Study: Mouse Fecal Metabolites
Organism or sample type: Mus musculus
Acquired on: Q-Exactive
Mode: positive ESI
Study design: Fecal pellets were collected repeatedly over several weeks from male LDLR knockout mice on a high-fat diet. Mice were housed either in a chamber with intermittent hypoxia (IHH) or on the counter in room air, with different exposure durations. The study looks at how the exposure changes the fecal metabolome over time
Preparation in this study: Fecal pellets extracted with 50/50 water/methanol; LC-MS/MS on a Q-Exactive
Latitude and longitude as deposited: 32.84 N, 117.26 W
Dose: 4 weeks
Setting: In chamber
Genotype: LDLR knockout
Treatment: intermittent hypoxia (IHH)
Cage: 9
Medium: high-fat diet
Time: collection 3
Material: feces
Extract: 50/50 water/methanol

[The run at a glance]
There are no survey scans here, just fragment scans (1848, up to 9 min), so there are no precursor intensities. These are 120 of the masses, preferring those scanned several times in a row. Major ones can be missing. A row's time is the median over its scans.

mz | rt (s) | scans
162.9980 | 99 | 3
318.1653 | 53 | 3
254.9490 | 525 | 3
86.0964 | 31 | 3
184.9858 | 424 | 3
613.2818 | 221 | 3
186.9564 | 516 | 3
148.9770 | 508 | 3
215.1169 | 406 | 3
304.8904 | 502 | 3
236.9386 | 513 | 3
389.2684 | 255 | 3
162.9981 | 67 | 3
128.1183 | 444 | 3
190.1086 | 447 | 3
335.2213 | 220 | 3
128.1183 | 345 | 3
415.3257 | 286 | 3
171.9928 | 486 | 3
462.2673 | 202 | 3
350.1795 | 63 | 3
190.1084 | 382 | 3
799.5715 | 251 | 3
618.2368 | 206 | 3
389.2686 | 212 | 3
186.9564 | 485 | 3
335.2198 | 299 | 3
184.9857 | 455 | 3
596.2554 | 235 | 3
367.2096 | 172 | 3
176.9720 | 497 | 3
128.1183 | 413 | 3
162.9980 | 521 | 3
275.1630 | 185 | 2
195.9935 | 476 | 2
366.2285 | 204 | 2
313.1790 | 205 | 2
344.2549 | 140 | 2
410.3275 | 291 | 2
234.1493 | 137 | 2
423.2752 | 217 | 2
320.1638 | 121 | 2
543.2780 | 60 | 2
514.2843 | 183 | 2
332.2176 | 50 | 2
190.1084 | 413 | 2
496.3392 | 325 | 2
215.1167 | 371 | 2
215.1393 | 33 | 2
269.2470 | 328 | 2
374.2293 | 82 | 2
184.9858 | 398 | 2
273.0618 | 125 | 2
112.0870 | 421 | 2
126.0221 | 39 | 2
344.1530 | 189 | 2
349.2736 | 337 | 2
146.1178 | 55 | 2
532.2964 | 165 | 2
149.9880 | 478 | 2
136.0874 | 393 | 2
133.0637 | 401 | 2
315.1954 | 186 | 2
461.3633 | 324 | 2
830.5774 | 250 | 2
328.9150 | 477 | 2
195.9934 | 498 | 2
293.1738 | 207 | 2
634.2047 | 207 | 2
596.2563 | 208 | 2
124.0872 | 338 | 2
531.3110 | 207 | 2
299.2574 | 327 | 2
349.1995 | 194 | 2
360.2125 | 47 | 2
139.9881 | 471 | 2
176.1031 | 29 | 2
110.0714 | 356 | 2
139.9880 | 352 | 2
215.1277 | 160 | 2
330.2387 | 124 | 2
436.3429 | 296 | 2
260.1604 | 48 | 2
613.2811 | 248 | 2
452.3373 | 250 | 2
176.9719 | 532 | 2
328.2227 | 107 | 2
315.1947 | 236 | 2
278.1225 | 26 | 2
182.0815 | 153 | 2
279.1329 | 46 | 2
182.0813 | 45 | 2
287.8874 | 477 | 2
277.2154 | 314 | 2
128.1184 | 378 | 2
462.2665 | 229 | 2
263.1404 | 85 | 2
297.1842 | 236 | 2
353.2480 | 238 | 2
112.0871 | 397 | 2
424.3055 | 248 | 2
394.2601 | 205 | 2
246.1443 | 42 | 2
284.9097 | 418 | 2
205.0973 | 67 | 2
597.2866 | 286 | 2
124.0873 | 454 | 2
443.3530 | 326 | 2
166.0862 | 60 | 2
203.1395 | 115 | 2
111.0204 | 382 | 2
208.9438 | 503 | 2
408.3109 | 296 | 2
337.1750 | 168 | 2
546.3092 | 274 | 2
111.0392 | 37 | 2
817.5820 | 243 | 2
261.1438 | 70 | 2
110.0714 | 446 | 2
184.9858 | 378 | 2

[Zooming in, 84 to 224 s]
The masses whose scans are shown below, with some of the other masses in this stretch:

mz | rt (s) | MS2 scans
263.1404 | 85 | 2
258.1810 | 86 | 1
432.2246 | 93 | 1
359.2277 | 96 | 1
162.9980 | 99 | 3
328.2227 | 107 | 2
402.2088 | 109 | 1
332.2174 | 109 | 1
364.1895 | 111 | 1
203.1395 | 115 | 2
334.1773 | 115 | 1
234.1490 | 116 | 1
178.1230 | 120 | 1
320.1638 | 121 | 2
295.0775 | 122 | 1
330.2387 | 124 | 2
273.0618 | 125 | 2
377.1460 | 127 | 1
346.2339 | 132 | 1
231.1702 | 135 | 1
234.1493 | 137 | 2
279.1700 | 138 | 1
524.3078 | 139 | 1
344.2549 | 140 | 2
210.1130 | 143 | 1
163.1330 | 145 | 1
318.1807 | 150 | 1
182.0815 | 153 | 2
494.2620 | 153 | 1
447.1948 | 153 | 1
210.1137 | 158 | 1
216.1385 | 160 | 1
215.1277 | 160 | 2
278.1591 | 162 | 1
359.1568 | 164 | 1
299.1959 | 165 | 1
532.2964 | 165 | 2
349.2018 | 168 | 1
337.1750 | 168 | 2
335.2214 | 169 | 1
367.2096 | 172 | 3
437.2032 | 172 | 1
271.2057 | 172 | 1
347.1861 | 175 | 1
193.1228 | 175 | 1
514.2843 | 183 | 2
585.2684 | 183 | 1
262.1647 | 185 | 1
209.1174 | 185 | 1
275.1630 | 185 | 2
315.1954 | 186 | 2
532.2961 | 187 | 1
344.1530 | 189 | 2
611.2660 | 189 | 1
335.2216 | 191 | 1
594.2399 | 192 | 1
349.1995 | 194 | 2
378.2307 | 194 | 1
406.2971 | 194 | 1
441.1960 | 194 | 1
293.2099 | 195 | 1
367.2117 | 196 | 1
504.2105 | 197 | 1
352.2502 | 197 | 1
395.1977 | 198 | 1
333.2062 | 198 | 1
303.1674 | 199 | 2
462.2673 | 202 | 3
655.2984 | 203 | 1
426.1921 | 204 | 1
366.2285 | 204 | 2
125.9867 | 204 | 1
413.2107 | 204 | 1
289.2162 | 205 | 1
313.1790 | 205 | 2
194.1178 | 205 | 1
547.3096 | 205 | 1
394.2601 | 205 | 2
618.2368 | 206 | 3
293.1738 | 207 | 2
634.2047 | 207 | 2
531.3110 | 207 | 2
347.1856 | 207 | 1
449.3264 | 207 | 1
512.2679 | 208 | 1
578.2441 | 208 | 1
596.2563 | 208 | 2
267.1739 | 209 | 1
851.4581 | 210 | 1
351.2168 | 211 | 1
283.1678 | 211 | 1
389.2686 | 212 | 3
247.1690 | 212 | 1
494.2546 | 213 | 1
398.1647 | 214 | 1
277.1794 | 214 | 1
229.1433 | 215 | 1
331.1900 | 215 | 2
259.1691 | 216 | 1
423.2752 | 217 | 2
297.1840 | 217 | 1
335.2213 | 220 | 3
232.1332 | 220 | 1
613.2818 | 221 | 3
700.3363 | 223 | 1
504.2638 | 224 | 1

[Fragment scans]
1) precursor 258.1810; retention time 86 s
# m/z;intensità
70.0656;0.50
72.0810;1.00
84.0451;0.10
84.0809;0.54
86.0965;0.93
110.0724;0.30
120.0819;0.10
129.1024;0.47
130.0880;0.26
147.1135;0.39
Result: Ion C12H24N3O3+, likely [M+H]+ of C12H23N3O3; structure open. A better scan would help confirm this.
Peaks: 147.1135 C6H15N2O2+ | 129.1024 C6H13N2O+ | 120.0819 C8H10N+ | 86.0965 C5H12N+ | 84.0809 C5H10N+ | 84.0451 C4H6NO+ | 72.0810 C4H10N+ | 70.0656 C4H8N+

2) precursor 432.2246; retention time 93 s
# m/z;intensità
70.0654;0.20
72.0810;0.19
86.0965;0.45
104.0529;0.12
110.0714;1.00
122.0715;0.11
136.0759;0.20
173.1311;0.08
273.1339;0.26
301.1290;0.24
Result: [M+H]+ of C21H29N5O5; a weak lead is CCC(C)C(NC(=O)C(Cc1ccc(O)cc1)NC(=O)C(N)Cc1cnc[nH]1)C(=O)O or something close to it.
Peaks: 301.1290 C15H17N4O3+ | 273.1339 C14H17N4O2+ | 136.0759 C8H10NO+ | 122.0715 C6H8N3+ | 110.0714 C5H8N3+ | 86.0965 C5H12N+ | 72.0810 C4H10N+ | 70.0654 C4H8N+
Chance of each structure for C21H29N5O5 [M+H]+: CCC(C)C(NC(=O)C(Cc1ccc(O)cc1)NC(=O)C(N)Cc1cnc[nH]1)C(=O)O 0.06 | CC(C)CC(NC(=O)C(Cc1ccc(O)cc1)NC(=O)C(N)Cc1cnc[nH]1)C(=O)O 0.06 | none of these 0.88

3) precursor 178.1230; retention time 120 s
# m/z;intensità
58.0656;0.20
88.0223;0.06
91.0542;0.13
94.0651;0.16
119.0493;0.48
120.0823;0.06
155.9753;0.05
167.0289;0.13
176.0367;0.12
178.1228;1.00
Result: Ion C11H16NO+, likely [M+H]+ of C11H15NO; structure open.
Peaks: 178.1228 precursor | 119.0493 C8H7O+ | 94.0651 C6H8N+ | 91.0542 C7H7+ | 58.0656 C3H8N+

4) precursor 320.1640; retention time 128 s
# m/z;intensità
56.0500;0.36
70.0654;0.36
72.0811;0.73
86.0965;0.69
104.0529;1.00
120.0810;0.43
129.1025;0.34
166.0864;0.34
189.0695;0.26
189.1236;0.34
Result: Ion C13H26N3O4S+, likely [M+H]+ of C13H25N3O4S; structure open.
Peaks: 189.1236 C8H17N2O3+ | 189.0695 C7H13N2O2S+ | 166.0864 C9H12NO2+ | 129.1025 C6H13N2O+ | 120.0810 C8H10N+ | 104.0529 C4H10NS+ | 86.0965 C5H12N+ | 72.0811 C4H10N+ | 70.0654 C4H8N+ | 56.0500 C3H6N+

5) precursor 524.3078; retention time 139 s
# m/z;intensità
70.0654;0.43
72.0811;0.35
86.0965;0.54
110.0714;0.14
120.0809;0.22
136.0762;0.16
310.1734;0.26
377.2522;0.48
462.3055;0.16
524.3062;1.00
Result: Ion C23H43N5NaO7+, likely [M+Na]+ of C23H43N5O7; structure open. This ion alone may not settle the call.
Peaks: 524.3062 precursor | 462.3055 C22H41N5NaO4+ | 136.0762 C8H10NO+ | 120.0809 C8H10N+ | 110.0714 C5H8N3+ | 86.0965 C5H12N+ | 72.0811 C4H10N+ | 70.0654 C4H8N+

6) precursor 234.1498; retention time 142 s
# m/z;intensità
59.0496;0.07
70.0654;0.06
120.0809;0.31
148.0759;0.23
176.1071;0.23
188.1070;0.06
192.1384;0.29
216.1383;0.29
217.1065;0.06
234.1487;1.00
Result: The ion is C14H20NO2+.
Peaks: 234.1487 precursor | 216.1383 C14H18NO+ | 192.1384 C12H18NO+ | 188.1070 C12H14NO+ | 176.1071 C11H14NO+ | 148.0759 C9H10NO+ | 120.0809 C8H10N+ | 70.0654 C4H8N+ | 59.0496 C3H7O+

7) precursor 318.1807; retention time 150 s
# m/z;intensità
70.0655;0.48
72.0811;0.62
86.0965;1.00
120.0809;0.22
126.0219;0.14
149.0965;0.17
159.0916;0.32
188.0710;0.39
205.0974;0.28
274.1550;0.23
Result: Tentative composition C17H24N3O3+.
Peaks: 274.1550 C15H20N3O2+ | 205.0974 C11H13N2O2+ | 188.0710 C11H10NO2+ | 159.0916 C10H11N2+ | 149.0965 C10H13O+ | 120.0809 C8H10N+ | 86.0965 C5H12N+ | 72.0811 C4H10N+ | 70.0655 C4H8N+

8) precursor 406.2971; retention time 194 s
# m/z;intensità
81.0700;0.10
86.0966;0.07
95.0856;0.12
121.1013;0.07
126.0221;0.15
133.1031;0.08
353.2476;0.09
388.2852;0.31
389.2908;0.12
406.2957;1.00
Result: The ion is C24H40NO4+.
Peaks: 406.2957 precursor | 388.2852 C24H38NO3+ | 353.2476 C24H33O2+ | 121.1013 C9H13+ | 95.0856 C7H11+ | 86.0966 C5H12N+ | 81.0700 C6H9+
Chance of each structure for C24H39NO4 [M+H]+: CC(CCC(=O)O)C1CCC2C3NC(=O)CC4CC(O)CCC4(C)C3CCC12C 0.14 | CC(CCC(=O)O)C1CCC2C3C(=NO)CC4CC(O)CCC4(C)C3CCC12C 0.04 | CC(CCC(=O)O)C1CCC2C3CCC4CC(O)CCC4(C)C3CC(=O)NC12C 0.04 | none of these 0.78

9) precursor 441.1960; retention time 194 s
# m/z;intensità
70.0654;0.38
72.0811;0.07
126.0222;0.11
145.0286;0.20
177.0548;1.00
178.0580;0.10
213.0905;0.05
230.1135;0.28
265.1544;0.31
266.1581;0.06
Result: By mass alone: 72.0811 C4H10N+, 70.0654 C4H8N+. Possible markers: 70.0654 (proline immonium).

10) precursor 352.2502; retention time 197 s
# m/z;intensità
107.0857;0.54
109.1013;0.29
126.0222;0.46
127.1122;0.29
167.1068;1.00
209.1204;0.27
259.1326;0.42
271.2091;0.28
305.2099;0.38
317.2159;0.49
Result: Ion C20H34NO4+, likely [M+NH4]+ of C20H30O4; structure open.
Peaks: 305.2099 C19H29O3+ | 167.1068 C10H15O2+ | 127.1122 C8H15O+ | 109.1013 C8H13+ | 107.0857 C8H11+
Chance of each structure for C20H30O4 [M+NH4]+: 9,13-Epidioxy-8(14)-abieten-18-oic acid, CC(C)C12C=C3CCC4C(C)(C(=O)O)CCCC4(C)C3(CC1)OO2 0.14 | none of these 0.86

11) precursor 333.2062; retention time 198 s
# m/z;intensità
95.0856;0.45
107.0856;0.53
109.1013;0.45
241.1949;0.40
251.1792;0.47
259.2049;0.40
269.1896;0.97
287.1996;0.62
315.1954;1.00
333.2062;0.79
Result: Ion C20H29O4+, likely [M+H]+ of C20H28O4; structure open.
Peaks: 333.2062 precursor | 315.1954 C20H27O3+ | 287.1996 C19H27O2+ | 269.1896 C19H25O+ | 259.2049 C18H27O+ | 251.1792 C19H23+ | 241.1949 C18H25+ | 109.1013 C8H13+ | 107.0856 C8H11+ | 95.0856 C7H11+

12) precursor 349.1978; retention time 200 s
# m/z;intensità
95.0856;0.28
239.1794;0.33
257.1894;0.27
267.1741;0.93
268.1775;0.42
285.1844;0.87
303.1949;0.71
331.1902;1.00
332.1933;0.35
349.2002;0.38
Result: Ion C20H29O5+, likely [M+H]+ of C20H28O5; structure open.
Peaks: 349.2002 precursor | 331.1902 C20H27O4+ | 303.1949 C19H27O3+ | 285.1844 C19H25O2+ | 267.1741 C19H23O+ | 257.1894 C18H25O+ | 239.1794 C18H23+ | 95.0856 C7H11+

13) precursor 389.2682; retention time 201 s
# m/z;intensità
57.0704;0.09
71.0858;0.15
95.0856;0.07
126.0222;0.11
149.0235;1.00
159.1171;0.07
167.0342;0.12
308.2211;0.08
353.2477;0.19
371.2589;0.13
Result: The ion is C24H37O4+.
Peaks: 371.2589 C24H35O3+ | 353.2477 C24H33O2+ | 167.0342 C8H7O4+ | 159.1171 C12H15+ | 149.0235 C8H5O3+ | 95.0856 C7H11+ | 71.0858 C5H11+ | 57.0704 C4H9+

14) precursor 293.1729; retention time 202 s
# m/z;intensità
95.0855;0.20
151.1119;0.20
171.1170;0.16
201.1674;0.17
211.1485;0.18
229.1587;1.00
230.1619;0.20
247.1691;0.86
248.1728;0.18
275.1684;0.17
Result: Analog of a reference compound (CC(C(=O)O)=C1CCC2(C)CCC(O)C(C)C2C1=O); mass difference +26.0157, +C2H2. 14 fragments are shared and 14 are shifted. That gives C17H24O4 ([M+H]+). The scaffold is a hypothesis.
Peaks: 247.1691 C16H23O2+ | 229.1587 C16H21O+ | 211.1485 C16H19+ | 171.1170 C13H15+ | 151.1119 C10H15O+ | 95.0855 C7H11+

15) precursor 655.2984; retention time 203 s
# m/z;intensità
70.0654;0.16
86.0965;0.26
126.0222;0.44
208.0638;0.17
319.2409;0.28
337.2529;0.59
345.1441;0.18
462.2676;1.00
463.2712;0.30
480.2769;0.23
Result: By mass alone: 86.0965 C5H12N+, 70.0654 C4H8N+. Possible markers: 86.0965 (leucine or isoleucine immonium), 70.0654 (proline immonium).

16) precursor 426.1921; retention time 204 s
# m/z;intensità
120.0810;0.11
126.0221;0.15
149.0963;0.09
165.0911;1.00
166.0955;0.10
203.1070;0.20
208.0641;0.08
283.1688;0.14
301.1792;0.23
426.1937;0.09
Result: Ion C21H32NO6S+, likely [M+H]+ of C21H31NO6S; structure open.
Peaks: 426.1937 precursor | 301.1792 C19H25O3+ | 283.1688 C19H23O2+ | 208.0641 C7H14NO4S+ | 203.1070 C13H15O2+ | 165.0911 C10H13O2+ | 149.0963 C10H13O+ | 126.0221 C2H8NO3S+ | 120.0810 C8H10N+

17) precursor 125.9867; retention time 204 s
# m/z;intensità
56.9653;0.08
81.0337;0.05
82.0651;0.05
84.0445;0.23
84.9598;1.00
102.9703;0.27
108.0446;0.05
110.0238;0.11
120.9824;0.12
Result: Reads as calcium adduct ion (CaC3H4NO2+).

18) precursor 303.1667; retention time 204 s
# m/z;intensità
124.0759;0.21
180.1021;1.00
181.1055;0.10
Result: Ranked ion formulas (unconfirmed): C12H23N4O5+, score 0.18.

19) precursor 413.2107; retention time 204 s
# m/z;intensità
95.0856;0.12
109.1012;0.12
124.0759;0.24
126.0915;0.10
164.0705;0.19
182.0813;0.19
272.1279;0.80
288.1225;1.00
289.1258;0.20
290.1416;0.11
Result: Tentative composition C23H29N2O5+.
Peaks: 290.1416 C19H18N2O+• | 288.1225 C16H18NO4+ | 272.1279 C16H18NO3+ | 182.0813 C9H12NO3+ | 164.0705 C9H10NO2+ | 126.0915 C7H12NO+ | 124.0759 C7H10NO+ | 109.1012 C8H13+ | 95.0856 C7H11+

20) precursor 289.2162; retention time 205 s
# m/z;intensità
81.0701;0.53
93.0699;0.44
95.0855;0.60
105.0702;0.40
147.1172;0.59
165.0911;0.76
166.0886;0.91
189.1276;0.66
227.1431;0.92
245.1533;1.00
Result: Tentative composition C19H29O2+. A better scan would help confirm this.
Peaks: 245.1533 C16H21O2+ | 227.1431 C16H19O+ | 189.1276 C13H17O+ | 165.0911 C10H13O2+ | 147.1172 C11H15+ | 105.0702 C8H9+ | 95.0855 C7H11+ | 93.0699 C7H9+ | 81.0701 C6H9+

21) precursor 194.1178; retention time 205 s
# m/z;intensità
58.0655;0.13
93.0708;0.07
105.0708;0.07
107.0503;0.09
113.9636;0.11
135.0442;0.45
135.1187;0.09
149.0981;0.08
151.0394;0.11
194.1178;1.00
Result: Ion C11H16NO2+, likely [M+H]+ of C11H15NO2; structure open.
Peaks: 194.1178 precursor | 135.0442 C8H7O2+ | 107.0503 C7H7O+ | 105.0708 C8H9+ | 93.0708 C7H9+ | 58.0655 C3H8N+

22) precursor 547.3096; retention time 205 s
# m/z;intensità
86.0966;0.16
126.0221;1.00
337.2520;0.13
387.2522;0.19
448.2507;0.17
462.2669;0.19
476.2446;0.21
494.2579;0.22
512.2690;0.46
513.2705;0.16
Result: By mass alone: 86.0966 C5H12N+. Possible markers: 86.0966 (leucine or isoleucine immonium).

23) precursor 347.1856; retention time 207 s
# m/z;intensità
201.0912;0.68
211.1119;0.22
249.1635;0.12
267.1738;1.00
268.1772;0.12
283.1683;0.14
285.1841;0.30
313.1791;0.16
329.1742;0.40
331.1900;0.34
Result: The ion is C20H27O5+.
Peaks: 329.1742 C20H25O4+ | 285.1841 C19H25O2+ | 283.1683 C19H23O2+ | 267.1738 C19H23O+ | 249.1635 C19H21+ | 211.1119 C15H15O+ | 201.0912 C13H13O2+

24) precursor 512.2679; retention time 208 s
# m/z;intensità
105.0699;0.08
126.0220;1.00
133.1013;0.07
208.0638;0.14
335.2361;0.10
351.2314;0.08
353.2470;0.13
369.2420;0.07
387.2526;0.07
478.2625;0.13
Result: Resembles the [M+H]+ spectrum of a known compound (CC(CCC(=O)NCCS(=O)(=O)O)C1CCC2C3C=CC4CC(=O)CCC4(C)C3CC(O)C12C, m/z 496.2727); the precursor differs by +O. 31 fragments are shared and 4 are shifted. Likely C26H41NO7S, observed as [M+H]+. Most simply an extra oxygen (hydroxylated or oxidized form), position undetermined. The formula is firmer than the structure.
Peaks: 369.2420 C24H33O3+ | 353.2470 C24H33O2+ | 351.2314 C24H31O2+ | 335.2361 C24H31O+ | 208.0638 C7H14NO4S+ | 133.1013 C10H13+ | 126.0220 C2H8NO3S+ | 105.0699 C8H9+

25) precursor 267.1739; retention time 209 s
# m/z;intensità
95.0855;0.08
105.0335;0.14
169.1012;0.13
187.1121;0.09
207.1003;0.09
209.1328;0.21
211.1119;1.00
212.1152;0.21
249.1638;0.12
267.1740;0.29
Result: The ion is C19H23O+.
Peaks: 267.1740 precursor | 249.1638 C19H21+ | 211.1119 C15H15O+ | 209.1328 C16H17+ | 187.1121 C13H15O+ | 169.1012 C13H13+ | 105.0335 C7H5O+ | 95.0855 C7H11+

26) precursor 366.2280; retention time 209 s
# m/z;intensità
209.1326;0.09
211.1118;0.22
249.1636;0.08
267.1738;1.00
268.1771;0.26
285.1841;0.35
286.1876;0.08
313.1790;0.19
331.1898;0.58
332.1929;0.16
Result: Ion C20H32NO5+, likely [M+NH4]+ of C20H28O5; structure open.
Peaks: 331.1898 C20H27O4+ | 313.1790 C20H25O3+ | 285.1841 C19H25O2+ | 267.1738 C19H23O+ | 249.1636 C19H21+

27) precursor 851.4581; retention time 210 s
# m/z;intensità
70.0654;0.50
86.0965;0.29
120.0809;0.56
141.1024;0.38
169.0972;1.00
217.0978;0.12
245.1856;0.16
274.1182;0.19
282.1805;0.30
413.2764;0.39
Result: The ion is C43H63N8O10+.
Peaks: 282.1805 C14H24N3O3+ | 274.1182 C14H16N3O3+ | 245.1856 C12H25N2O3+ | 217.0978 C12H13N2O2+ | 169.0972 C8H13N2O2+ | 141.1024 C7H13N2O+ | 120.0809 C8H10N+ | 86.0965 C5H12N+ | 70.0654 C4H8N+

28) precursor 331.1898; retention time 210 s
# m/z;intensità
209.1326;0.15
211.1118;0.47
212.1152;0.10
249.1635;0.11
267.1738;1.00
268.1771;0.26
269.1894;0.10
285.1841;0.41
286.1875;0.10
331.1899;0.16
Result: The ion is C20H27O4+. Class: Prenol lipids.
Peaks: 331.1899 precursor | 285.1841 C19H25O2+ | 269.1894 C19H25O+ | 267.1738 C19H23O+ | 249.1635 C19H21+ | 211.1118 C15H15O+ | 209.1326 C16H17+

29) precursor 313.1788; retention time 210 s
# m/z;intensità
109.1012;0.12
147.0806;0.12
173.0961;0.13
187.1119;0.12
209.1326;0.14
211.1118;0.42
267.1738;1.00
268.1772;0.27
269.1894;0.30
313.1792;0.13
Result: Elutes with scan 26, and together they fit one molecule, C20H28O5, as [M+NH4]+ there and [M+H-2H2O]+ here. So this ion is probably C20H25O3+.
Peaks: 313.1792 precursor | 269.1894 C19H25O+ | 267.1738 C19H23O+ | 211.1118 C15H15O+ | 209.1326 C16H17+ | 187.1119 C13H15O+ | 173.0961 C12H13O+ | 147.0806 C10H11O+ | 109.1012 C8H13+

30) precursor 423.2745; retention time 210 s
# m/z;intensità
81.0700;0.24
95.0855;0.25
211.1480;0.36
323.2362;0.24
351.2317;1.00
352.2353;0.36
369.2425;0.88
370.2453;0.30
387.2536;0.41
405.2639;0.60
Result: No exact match. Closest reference: 3-alpha-7-beta-12-keto, CC(CCC(=O)O)C1CCC2C3C(O)CC4CC(O)CCC4(C)C3CC(=O)C12C ([M+H]+ 407.2792), shifted by +15.9949 (+O). (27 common, 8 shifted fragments) Likely C24H38O6, observed as [M+H]+. The scaffold is a hypothesis.
Peaks: 405.2639 C24H37O5+ | 387.2536 C24H35O4+ | 369.2425 C24H33O3+ | 351.2317 C24H31O2+ | 323.2362 C23H31O+ | 211.1480 C16H19+ | 95.0855 C7H11+ | 81.0700 C6H9+

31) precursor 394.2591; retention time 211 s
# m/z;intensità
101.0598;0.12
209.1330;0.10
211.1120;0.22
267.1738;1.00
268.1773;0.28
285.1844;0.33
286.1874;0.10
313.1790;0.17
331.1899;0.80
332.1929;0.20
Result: The ion is C22H36NO5+.
Peaks: 331.1899 C20H27O4+ | 313.1790 C20H25O3+ | 285.1844 C19H25O2+ | 267.1738 C19H23O+ | 211.1120 C15H15O+ | 209.1330 C16H17+ | 101.0598 C5H9O2+

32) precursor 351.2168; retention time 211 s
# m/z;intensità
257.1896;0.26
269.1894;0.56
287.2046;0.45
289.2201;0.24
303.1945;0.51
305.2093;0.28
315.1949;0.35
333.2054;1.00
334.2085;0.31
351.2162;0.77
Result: Ion C20H31O5+, likely [M+H]+ of C20H30O5; structure open.
Peaks: 351.2162 precursor | 333.2054 C20H29O4+ | 315.1949 C20H27O3+ | 305.2093 C19H29O3+ | 303.1945 C19H27O3+ | 269.1894 C19H25O+ | 257.1896 C18H25O+

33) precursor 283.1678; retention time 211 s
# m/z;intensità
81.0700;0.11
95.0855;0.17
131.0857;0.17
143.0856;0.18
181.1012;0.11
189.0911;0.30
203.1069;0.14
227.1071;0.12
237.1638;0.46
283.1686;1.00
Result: The ion is C19H23O2+.
Peaks: 283.1686 precursor | 237.1638 C18H21+ | 227.1071 C15H15O2+ | 203.1069 C13H15O2+ | 189.0911 C12H13O2+ | 181.1012 C14H13+ | 143.0856 C11H11+ | 131.0857 C10H11+ | 95.0855 C7H11+ | 81.0700 C6H9+

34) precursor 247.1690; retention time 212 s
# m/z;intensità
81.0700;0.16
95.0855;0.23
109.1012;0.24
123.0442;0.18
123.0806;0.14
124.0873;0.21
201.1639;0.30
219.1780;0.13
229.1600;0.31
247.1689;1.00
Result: The ion is C16H23O2+.
Peaks: 247.1689 precursor | 229.1600 C16H21O+ | 201.1639 C15H21+ | 123.0806 C8H11O+ | 123.0442 C7H7O2+ | 109.1012 C8H13+ | 95.0855 C7H11+ | 81.0700 C6H9+

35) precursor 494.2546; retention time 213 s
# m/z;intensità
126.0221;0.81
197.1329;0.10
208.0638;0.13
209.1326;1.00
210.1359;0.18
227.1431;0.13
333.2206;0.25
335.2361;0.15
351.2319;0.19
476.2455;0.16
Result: Level 3: related to the [M+H]+ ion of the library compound, CC(CCC(=O)NCCS(=O)(=O)O)C1CCC2C3C=CC4CC(=O)CCC4(C)C3CC(O)C12C, with -H2 (-2.0157 Da). (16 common, 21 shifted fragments) That gives C26H39NO6S ([M+H]+). Most simply two fewer hydrogens (one more ring or double bond), position undetermined. The link is tentative.
Peaks: 476.2455 C26H38NO5S+ | 351.2319 C24H31O2+ | 335.2361 C24H31O+ | 333.2206 C24H29O+ | 227.1431 C16H19O+ | 209.1326 C16H17+ | 208.0638 C7H14NO4S+ | 197.1329 C15H17+ | 126.0221 C2H8NO3S+

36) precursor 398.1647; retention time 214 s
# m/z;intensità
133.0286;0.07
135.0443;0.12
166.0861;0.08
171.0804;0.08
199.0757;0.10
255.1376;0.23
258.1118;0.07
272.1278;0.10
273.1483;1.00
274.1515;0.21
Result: Ion C19H28NO6S+, likely [M+H]+ of C19H27NO6S; structure open.
Peaks: 273.1483 C17H21O3+ | 272.1278 C16H18NO3+ | 258.1118 C15H16NO3+ | 255.1376 C17H19O2+ | 199.0757 C13H11O2+ | 171.0804 C12H11O+ | 166.0861 C9H12NO2+ | 135.0443 C8H7O2+ | 133.0286 C8H5O2+

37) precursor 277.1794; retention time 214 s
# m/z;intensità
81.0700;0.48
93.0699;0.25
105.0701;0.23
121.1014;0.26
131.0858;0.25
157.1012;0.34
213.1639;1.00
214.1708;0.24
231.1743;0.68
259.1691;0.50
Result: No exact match. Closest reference: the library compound, C=C1CCC2C(C)(C(=O)O)CCCC2(C)C1CCC(=CCO)CO ([M+H-H2O]+ 319.2268), shifted by -42.0470 (-C3H6). (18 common, 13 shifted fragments) Ion formula C17H25O3+. The scaffold is a hypothesis.
Peaks: 259.1691 C17H23O2+ | 231.1743 C16H23O+ | 213.1639 C16H21+ | 157.1012 C12H13+ | 131.0858 C10H11+ | 121.1014 C9H13+ | 105.0701 C8H9+ | 93.0699 C7H9+ | 81.0700 C6H9+

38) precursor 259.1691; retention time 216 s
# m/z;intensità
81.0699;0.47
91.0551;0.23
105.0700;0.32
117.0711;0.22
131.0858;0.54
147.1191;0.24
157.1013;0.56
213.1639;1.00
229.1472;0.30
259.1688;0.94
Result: The ion is C17H23O2+.
Peaks: 259.1688 precursor | 213.1639 C16H21+ | 157.1013 C12H13+ | 131.0858 C10H11+ | 105.0700 C8H9+ | 91.0551 C7H7+ | 81.0699 C6H9+
Chance of each structure for C17H22O2 [M+H]+: CC1(C(=O)O)CCCC2(C)c3ccccc3CCC12 0.14 | none of these 0.86

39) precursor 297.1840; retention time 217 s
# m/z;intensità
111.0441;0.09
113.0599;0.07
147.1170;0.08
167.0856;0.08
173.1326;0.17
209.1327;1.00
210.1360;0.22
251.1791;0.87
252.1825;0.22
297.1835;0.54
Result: The ion is C20H25O2+.
Peaks: 297.1835 precursor | 251.1791 C19H23+ | 209.1327 C16H17+ | 173.1326 C13H17+ | 167.0856 C13H11+ | 147.1170 C11H15+ | 113.0599 C6H9O2+ | 111.0441 C6H7O2+

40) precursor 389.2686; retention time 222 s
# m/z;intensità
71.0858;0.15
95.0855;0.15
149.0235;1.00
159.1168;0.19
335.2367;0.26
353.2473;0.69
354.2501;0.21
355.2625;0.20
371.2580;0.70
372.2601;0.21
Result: The ion is C24H37O4+.
Peaks: 371.2580 C24H35O3+ | 353.2473 C24H33O2+ | 335.2367 C24H31O+ | 159.1168 C12H15+ | 149.0235 C8H5O3+ | 95.0855 C7H11+ | 71.0858 C5H11+

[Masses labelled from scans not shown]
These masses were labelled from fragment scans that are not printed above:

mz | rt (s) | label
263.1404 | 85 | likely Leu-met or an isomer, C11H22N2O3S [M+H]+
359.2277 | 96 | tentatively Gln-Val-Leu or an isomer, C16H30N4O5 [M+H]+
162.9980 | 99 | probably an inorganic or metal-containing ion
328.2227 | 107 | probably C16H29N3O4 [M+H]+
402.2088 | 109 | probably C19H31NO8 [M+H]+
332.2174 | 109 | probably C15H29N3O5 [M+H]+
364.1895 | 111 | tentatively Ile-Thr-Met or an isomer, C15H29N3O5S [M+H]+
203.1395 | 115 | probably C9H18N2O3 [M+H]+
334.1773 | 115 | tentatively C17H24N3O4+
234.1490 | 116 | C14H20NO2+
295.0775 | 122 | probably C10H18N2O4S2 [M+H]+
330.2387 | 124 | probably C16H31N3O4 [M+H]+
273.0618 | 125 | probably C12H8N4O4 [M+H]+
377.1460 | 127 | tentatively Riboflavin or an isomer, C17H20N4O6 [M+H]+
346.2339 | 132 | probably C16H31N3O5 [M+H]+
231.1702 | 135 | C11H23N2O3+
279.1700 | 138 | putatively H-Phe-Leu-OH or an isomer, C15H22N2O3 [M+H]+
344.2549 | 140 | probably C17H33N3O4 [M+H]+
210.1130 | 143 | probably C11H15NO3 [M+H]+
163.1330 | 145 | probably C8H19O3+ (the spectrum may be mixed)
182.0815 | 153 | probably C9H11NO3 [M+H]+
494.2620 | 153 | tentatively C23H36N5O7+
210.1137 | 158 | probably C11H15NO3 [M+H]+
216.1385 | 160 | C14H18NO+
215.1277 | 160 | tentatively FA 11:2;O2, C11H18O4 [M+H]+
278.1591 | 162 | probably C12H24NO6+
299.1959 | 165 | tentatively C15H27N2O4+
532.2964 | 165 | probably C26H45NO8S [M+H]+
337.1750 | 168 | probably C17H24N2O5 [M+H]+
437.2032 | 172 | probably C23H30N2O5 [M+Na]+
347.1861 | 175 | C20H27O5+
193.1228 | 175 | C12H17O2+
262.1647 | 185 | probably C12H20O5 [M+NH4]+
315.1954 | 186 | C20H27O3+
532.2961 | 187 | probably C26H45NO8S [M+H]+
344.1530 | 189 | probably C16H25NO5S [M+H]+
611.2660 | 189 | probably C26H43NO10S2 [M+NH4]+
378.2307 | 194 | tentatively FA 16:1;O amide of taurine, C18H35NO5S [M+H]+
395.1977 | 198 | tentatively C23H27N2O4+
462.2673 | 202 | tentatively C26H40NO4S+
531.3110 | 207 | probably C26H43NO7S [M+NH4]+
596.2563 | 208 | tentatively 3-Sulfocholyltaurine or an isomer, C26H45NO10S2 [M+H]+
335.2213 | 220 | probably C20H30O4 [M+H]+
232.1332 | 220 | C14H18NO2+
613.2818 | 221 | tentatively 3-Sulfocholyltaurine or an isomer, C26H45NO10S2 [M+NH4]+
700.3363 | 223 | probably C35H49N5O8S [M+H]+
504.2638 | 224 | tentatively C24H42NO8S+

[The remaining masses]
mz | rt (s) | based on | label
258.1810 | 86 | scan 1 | probably C12H23N3O3 [M+H]+
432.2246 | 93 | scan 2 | tentatively CCC(C)C(NC(=O)C(Cc1ccc(O)cc1)NC(=O)C(N)Cc1cnc[nH]1)C(=O)O or an isomer, C21H29N5O5 [M+H]+
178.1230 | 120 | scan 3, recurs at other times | probably C11H15NO [M+H]+ (perhaps background, or a peak's tail)
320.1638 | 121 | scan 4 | probably C13H25N3O4S [M+H]+
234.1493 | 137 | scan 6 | C14H20NO2+
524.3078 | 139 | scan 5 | probably C23H43N5O7 [M+Na]+
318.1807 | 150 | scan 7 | tentatively C17H24N3O3+
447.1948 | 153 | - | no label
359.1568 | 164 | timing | probably [M+Na]+ of the molecule that gives 337.1750 (C17H24N2O5)
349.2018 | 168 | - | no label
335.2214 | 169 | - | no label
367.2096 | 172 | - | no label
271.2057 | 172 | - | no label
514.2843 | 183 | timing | probably [M+H-H2O]+ of the molecule that gives 532.2961 (C26H45NO8S)
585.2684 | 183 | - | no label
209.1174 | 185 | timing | probably [M+H-2H2O]+ of the molecule that gives 262.1647 (C12H20O5)
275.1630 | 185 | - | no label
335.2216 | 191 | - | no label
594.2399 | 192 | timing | probably [M+H]+ of the molecule that gives 611.2660 (C26H43NO10S2)
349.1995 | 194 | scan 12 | probably C20H28O5 [M+H]+
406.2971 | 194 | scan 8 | C24H40NO4+
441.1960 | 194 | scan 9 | no label
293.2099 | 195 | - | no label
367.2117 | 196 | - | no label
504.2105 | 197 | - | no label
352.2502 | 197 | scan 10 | probably C20H30O4 [M+NH4]+
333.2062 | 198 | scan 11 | probably C20H28O4 [M+H]+
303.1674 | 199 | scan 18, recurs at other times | no label (perhaps background, or a peak's tail)
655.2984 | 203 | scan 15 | no label
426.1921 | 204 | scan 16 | probably C21H31NO6S [M+H]+
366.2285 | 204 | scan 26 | probably C20H28O5 [M+NH4]+
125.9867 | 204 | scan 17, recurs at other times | probably a calcium adduct ion (perhaps background, or a peak's tail)
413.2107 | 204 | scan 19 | tentatively C23H29N2O5+
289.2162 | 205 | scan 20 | tentatively C19H29O2+
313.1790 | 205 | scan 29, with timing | probably [M+H-2H2O]+ of the molecule that gives 366.2285 (C20H28O5)
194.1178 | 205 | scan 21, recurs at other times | probably C11H15NO2 [M+H]+ (perhaps background, or a peak's tail)
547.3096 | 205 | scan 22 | no label
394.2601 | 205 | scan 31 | C22H36NO5+
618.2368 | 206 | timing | probably [M+Na]+ of the molecule that gives 596.2563 (tentatively 3-Sulfocholyltaurine or an isomer)
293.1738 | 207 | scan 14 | probably C17H24O4 [M+H]+
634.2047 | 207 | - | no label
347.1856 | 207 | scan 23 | C20H27O5+
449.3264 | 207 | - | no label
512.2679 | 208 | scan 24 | probably C26H41NO7S [M+H]+
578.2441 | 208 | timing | probably [M+H-H2O]+ of the molecule that gives 596.2563 (tentatively 3-Sulfocholyltaurine or an isomer)
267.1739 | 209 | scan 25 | C19H23O+
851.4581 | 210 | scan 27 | C43H63N8O10+
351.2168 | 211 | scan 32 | probably C20H30O5 [M+H]+
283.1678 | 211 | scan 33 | C19H23O2+
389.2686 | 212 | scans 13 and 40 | C24H37O4+
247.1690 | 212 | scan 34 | C16H23O2+
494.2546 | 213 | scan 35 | probably C26H39NO6S [M+H]+
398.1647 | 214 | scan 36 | probably C19H27NO6S [M+H]+
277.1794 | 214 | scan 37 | C17H25O3+
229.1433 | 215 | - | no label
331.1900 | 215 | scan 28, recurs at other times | C20H27O4+ (perhaps background, or a peak's tail)
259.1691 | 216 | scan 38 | C17H23O2+
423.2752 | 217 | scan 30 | probably C24H38O6 [M+H]+
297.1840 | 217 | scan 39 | C20H25O2+

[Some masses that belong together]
- At 168 s, 2 masses probably come from one molecule, C17H24N2O5: 337.1750 [M+H]+ and 359.1568 [M+Na]+.
- At 185 s, 2 masses probably come from one molecule, C12H20O5: 262.1647 [M+NH4]+ and 209.1174 [M+H-2H2O]+.
- At 187 s, 2 masses probably come from one molecule, C26H45NO8S: 532.2961 [M+H]+ and 514.2843 [M+H-H2O]+.
- At 189 s, 2 masses probably come from one molecule, C26H43NO10S2: 611.2660 [M+NH4]+ and 594.2399 [M+H]+.
- At 204 s, 2 masses probably come from one molecule, C20H28O5: 366.2285 [M+NH4]+ and 313.1790 [M+H-2H2O]+.
- At 208 s, 3 masses probably come from one molecule, tentatively 3-Sulfocholyltaurine or an isomer (C26H45NO10S2): 596.2563 [M+H]+, 618.2368 [M+Na]+ and 578.2441 [M+H-H2O]+.